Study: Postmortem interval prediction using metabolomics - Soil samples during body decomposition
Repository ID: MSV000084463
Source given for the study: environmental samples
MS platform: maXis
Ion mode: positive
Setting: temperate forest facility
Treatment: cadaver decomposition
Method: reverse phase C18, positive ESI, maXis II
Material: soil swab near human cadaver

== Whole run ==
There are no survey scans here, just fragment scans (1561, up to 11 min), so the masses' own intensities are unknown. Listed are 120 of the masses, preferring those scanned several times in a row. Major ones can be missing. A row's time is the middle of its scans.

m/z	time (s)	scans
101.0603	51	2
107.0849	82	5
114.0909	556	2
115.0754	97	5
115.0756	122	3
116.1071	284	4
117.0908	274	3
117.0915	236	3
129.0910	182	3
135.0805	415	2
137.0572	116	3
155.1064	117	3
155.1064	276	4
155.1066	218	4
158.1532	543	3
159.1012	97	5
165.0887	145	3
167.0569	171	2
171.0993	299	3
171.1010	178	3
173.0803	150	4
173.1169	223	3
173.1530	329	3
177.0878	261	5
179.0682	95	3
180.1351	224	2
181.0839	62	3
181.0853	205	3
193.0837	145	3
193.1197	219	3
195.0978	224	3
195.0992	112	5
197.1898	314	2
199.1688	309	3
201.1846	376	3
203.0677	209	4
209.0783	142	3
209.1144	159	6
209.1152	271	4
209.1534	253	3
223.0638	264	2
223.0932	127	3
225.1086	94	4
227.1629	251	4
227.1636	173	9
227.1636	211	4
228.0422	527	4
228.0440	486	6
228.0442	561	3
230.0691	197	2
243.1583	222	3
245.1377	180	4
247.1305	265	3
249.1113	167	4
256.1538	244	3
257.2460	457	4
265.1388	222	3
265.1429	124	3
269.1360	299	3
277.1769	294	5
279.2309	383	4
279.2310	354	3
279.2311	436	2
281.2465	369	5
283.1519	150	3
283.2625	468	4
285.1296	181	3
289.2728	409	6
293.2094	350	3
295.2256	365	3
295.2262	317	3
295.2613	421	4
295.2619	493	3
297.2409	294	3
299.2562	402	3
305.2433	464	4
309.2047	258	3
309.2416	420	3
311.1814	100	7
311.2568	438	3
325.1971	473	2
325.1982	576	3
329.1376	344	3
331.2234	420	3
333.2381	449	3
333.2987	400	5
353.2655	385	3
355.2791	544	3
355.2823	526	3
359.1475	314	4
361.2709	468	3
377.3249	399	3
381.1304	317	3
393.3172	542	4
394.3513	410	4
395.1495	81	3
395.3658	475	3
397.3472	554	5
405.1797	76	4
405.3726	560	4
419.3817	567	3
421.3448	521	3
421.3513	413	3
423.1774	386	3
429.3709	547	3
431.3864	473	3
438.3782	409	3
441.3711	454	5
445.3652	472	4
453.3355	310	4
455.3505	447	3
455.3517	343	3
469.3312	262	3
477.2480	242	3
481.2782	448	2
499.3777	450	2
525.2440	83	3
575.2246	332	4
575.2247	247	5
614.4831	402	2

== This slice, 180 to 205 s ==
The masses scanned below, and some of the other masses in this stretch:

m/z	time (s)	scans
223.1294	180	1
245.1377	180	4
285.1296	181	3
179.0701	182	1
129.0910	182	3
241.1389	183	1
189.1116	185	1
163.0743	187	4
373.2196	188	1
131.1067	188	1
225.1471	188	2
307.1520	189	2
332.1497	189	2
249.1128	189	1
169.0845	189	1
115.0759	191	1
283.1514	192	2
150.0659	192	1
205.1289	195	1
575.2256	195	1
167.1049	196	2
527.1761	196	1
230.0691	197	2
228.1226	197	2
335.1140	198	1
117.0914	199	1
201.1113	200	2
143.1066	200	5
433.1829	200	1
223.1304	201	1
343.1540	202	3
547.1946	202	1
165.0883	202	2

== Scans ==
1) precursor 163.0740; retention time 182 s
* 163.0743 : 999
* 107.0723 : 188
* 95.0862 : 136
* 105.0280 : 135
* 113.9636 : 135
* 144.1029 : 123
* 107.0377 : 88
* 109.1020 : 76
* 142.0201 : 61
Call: Tentative composition C10H11O2+. This scan alone may not settle the call.

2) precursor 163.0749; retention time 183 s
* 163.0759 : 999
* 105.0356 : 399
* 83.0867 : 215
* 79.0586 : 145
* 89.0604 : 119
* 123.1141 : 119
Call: The ion is C10H11O2+. This scan alone may not settle the call.

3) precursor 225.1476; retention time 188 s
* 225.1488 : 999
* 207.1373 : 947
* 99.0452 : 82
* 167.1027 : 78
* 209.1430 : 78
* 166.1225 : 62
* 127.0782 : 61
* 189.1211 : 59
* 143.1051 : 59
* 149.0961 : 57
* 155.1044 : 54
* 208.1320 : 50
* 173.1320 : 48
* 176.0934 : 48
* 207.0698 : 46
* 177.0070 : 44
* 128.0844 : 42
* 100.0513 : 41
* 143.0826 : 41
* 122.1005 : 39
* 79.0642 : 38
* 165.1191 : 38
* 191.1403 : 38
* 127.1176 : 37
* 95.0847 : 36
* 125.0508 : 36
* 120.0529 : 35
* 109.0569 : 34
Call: Tentative composition C13H21O3+. Confidence 0.57.
Annotated peaks:
  225.1488: precursor
  207.1373: C13H19O2+ (H2O lost)
  149.0961: C10H13O+ (C3H8O2 lost)
  143.1051: C8H15O2+ (C5H6O lost)
  99.0452: C5H7O2+

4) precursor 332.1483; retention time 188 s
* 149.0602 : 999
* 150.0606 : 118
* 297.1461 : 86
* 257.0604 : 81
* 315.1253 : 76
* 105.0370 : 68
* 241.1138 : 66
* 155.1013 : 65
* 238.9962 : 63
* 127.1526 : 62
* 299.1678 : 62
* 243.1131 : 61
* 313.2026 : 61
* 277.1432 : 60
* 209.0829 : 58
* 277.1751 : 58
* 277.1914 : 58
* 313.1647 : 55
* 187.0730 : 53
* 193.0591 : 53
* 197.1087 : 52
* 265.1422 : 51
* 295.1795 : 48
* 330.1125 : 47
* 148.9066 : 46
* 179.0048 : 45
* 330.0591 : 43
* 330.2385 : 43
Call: Tentative composition C18H22NO5+. Confidence 0.59.
Annotated peaks:
  315.1253: C18H19O5+ (NH3 lost)
  277.1432: C16H21O4+ (C2HNO lost)
  265.1422: C15H21O4+ (C3HNO lost)
  187.0730: C12H11O2+
  149.0602: C9H9O2+

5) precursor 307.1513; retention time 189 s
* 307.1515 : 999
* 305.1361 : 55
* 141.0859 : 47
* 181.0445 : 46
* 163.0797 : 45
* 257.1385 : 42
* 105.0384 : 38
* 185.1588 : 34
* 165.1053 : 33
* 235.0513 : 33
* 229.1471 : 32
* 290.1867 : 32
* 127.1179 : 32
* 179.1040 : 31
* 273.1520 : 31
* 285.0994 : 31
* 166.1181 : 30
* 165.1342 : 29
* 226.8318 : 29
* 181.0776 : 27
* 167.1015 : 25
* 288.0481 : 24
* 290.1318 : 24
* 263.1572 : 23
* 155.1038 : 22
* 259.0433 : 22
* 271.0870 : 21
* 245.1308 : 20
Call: Tentative composition C15H24NaO5+. Another ion of the same compound would help confirm this.

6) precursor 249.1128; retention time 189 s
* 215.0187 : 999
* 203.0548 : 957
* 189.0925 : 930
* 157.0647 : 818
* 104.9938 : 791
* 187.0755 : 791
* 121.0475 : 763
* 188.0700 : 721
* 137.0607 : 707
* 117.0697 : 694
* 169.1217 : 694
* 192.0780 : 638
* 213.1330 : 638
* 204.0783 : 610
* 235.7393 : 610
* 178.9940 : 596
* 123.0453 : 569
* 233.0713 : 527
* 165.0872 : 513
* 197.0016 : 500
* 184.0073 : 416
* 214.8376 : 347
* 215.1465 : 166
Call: Mass differences fit C2H4O2 to 189.0925, C5H8O4 to 117.0697. No formula scored well. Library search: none.

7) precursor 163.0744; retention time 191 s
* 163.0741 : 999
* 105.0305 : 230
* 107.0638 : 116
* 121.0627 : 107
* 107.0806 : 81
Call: Tentative composition C10H11O2+. This scan alone may not settle the call.

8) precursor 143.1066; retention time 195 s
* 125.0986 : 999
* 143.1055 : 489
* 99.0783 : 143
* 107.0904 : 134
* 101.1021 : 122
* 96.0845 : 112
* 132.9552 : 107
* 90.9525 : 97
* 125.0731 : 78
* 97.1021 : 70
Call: The ion is C8H15O2+. This scan alone may not settle the call.

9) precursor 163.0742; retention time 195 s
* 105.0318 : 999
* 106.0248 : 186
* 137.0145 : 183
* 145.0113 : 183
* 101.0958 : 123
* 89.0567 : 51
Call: Tentative formulas, best first: C10H11O2+, score 0.41. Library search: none.

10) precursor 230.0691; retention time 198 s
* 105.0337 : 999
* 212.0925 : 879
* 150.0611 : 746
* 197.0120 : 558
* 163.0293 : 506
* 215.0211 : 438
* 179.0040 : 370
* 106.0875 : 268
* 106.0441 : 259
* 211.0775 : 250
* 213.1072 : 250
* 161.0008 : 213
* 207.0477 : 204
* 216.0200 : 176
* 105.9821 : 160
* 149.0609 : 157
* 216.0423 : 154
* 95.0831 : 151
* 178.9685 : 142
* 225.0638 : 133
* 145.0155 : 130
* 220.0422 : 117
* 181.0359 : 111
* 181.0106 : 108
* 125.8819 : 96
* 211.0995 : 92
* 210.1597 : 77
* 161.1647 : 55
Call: Low-mass fragments fit 106.0875 C4H12NO2+. No formula scored well. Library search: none.

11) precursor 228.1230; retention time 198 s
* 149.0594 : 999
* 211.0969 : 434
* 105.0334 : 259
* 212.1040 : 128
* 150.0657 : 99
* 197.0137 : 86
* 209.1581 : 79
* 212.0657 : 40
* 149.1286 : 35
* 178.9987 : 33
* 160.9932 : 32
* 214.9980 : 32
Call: Likely 2-(2-Hydroxyethoxy)ethyl benzoate, O=C(OCCOCCO)c1ccccc1 (C11H14O4, [M+NH4]+). Confidence 0.73. Likely class: Benzene and substituted derivatives.
Annotated peaks:
  211.0969: C11H15O4+ (NH3 lost)
  149.0594: C9H9O2+ (*CCOC(=O)c1ccccc1)
  105.0334: C7H5O+ benzoyl
Candidates for C11H14O4 [M+NH4]+, with the chance of each:
  2-(2-Hydroxyethoxy)ethyl benzoate, O=C(OCCOCCO)c1ccccc1, p=0.73
  not listed, p=0.27

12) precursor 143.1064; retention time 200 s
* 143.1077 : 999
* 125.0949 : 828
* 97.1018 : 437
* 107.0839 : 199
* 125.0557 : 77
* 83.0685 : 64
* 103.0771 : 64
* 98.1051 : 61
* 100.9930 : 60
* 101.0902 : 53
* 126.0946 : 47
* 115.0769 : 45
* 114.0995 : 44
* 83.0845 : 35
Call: C8H15O2+; most likely C8H14O2 as [M+H]+. No structure assigned. Confidence 0.96. Likely class: Lactones.
Annotated peaks:
  143.1077: precursor
  125.0949: C8H13O+ (H2O lost)
  115.0769: C6H11O2+ (C2H4 lost)
  107.0839: C8H11+ (2 H2O lost)
  103.0771: C5H11O2+ (C3H4 lost)
  97.1018: C7H13+ (CH2O2 lost)
  83.0845: C6H11+ (C2H4O2 lost)
Candidates for C8H14O2 [M+H]+, with the chance of each:
  CCCC1CCCC(=O)O1, p=0.21
  gamma-Octanolactone, CCCCC1CCC(=O)O1, p=0.12
  not listed, p=0.67

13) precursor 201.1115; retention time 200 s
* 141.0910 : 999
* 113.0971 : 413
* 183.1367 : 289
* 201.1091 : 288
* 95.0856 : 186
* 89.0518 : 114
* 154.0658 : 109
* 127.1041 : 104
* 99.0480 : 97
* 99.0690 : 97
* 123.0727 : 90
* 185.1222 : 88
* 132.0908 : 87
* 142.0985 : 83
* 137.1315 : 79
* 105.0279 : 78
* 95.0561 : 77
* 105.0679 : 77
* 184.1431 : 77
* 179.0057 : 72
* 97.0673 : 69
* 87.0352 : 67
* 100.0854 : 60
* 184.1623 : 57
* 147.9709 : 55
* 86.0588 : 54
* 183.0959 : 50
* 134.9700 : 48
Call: Tentative composition C10H17O4+. Confidence 0.81.
Annotated peaks:
  141.0910: C8H13O2+ (C2H4O2 lost)
  113.0971: C7H13O+ (C3H4O3 lost)
  105.0679: C8H9+
  95.0856: C7H11+

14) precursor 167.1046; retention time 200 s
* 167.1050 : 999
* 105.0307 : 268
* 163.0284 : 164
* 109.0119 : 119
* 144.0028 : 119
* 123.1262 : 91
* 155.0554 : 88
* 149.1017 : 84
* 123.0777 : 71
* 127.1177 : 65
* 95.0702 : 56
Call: Tentative composition C10H15O2+. This scan alone may not settle the call.

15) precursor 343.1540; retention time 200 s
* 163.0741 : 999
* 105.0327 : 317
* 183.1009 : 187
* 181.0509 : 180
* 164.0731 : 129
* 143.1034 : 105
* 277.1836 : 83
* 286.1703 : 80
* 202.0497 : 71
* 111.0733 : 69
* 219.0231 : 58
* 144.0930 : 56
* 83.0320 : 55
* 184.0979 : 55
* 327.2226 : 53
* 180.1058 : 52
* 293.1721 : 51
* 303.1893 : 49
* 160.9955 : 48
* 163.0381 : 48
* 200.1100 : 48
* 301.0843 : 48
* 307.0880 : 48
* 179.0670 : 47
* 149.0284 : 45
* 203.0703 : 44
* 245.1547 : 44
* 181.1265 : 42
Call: Tentatively Di(propylene glycol) dibenzoate, CC(COCC(C)OC(=O)c1ccccc1)OC(=O)c1ccccc1 (C20H22O5, [M+H]+). Confidence 0.54. Likely class: Benzene and substituted derivatives.
Annotated peaks:
  245.1547: C16H21O2+ (C4H2O3 lost)
  203.0703: C12H11O3+
  183.1009: C10H15O3+
  181.0509: C9H9O4+
  163.0741: C10H11O2+
  163.0381: C9H7O3+
  105.0327: C7H5O+
Candidates for C20H22O5 [M+H]+, with the chance of each:
  Di(propylene glycol) dibenzoate, CC(COCC(C)OC(=O)c1ccccc1)OC(=O)c1ccccc1, p=0.54
  2-(2-benzoyloxypropoxy)propyl benzoate, CC(COC(=O)c1ccccc1)OCC(C)OC(=O)c1ccccc1, p=0.08
  3-(3-benzoyloxypropoxy)propyl benzoate, O=C(OCCCOCCCOC(=O)c1ccccc1)c1ccccc1, p=0.08
  not listed, p=0.30

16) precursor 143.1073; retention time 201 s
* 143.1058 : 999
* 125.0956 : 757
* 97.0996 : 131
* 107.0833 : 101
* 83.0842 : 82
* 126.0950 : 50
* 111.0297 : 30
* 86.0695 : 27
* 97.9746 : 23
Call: C8H15O2+; most likely C8H14O2 as [M+H]+. No structure assigned. Confidence 0.97. Likely class: Lactones.
Annotated peaks:
  143.1058: precursor
  125.0956: C8H13O+ (H2O lost)
  97.0996: C7H13+ (CH2O2 lost)
  83.0842: C6H11+ (C2H4O2 lost)
Candidates for C8H14O2 [M+H]+, with the chance of each:
  CCCC1CCCC(=O)O1, p=0.21
  gamma-Octanolactone, CCCCC1CCC(=O)O1, p=0.12
  not listed, p=0.67

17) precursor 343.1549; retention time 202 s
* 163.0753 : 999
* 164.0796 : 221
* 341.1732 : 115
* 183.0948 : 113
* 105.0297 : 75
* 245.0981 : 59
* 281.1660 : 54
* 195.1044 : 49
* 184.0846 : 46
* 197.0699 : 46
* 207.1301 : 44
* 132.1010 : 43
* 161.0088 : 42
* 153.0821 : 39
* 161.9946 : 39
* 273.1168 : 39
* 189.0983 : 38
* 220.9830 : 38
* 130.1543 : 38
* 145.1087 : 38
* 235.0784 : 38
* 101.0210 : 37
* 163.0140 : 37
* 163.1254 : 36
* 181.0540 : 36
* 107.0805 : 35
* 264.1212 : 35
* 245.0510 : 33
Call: Likely Di(propylene glycol) dibenzoate, CC(COCC(C)OC(=O)c1ccccc1)OC(=O)c1ccccc1 (C20H22O5, [M+H]+). Confidence 0.83.
Annotated peaks:
  245.0981: C18H13O+
  163.0753: C10H11O2+ (*CC(C)OC(=O)c1ccccc1)
Candidates for C20H22O5 [M+H]+, with the chance of each:
  Di(propylene glycol) dibenzoate, CC(COCC(C)OC(=O)c1ccccc1)OC(=O)c1ccccc1, p=0.83
  not listed, p=0.17

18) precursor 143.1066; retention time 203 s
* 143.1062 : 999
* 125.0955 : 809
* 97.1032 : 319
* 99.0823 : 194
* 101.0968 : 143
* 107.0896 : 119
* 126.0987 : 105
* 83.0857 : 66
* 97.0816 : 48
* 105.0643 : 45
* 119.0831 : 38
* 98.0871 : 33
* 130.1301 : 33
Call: C8H15O2+; most likely C8H14O2 as [M+H]+. No structure assigned. Confidence 0.92. Likely class: Lactones. This scan alone may not settle the call.
Annotated peaks:
  143.1062: precursor
  125.0955: C8H13O+ (H2O lost)
  101.0968: C6H13O+ (C2H2O lost)
  99.0823: C6H11O+ (C2H4O lost)
  83.0857: C6H11+ (C2H4O2 lost)
Candidates for C8H14O2 [M+H]+, with the chance of each:
  CCCC1CCCC(=O)O1, p=0.34
  gamma-Octanolactone, CCCCC1CCC(=O)O1, p=0.11
  not listed, p=0.55

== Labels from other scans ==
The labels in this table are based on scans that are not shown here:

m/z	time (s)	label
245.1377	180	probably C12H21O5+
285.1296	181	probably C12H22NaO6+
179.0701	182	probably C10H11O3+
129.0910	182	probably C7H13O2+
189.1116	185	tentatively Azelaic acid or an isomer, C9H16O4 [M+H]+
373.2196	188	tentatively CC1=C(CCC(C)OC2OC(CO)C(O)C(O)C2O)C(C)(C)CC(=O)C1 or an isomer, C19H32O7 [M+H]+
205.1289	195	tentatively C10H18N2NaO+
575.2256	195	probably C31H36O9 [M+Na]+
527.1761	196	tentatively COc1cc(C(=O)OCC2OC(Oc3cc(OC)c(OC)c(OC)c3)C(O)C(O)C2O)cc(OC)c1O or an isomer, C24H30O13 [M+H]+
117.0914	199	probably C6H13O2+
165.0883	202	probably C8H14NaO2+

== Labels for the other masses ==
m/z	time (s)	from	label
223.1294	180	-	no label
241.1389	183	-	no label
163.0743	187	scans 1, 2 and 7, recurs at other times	tentatively C10H11O2+ (perhaps background, or a peak's tail)
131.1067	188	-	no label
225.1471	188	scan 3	tentatively C13H21O3+
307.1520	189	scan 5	tentatively C15H24NaO5+
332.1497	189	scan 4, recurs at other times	tentatively C18H22NO5+ (perhaps background, or a peak's tail)
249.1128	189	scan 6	no label
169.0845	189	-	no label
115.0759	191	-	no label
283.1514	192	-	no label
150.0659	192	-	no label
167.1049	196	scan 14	tentatively C10H15O2+
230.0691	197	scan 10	no label
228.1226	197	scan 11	likely 2-(2-Hydroxyethoxy)ethyl benzoate, C11H14O4 [M+NH4]+, usually a lab contaminant
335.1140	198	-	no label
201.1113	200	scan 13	tentatively C10H17O4+
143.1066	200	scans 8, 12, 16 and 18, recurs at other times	probably C8H14O2 [M+H]+ (perhaps background, or a peak's tail)
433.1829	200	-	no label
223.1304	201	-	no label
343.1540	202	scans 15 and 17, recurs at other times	likely Di(propylene glycol) dibenzoate, C20H22O5 [M+H]+, usually a lab contaminant (perhaps background, or a peak's tail)
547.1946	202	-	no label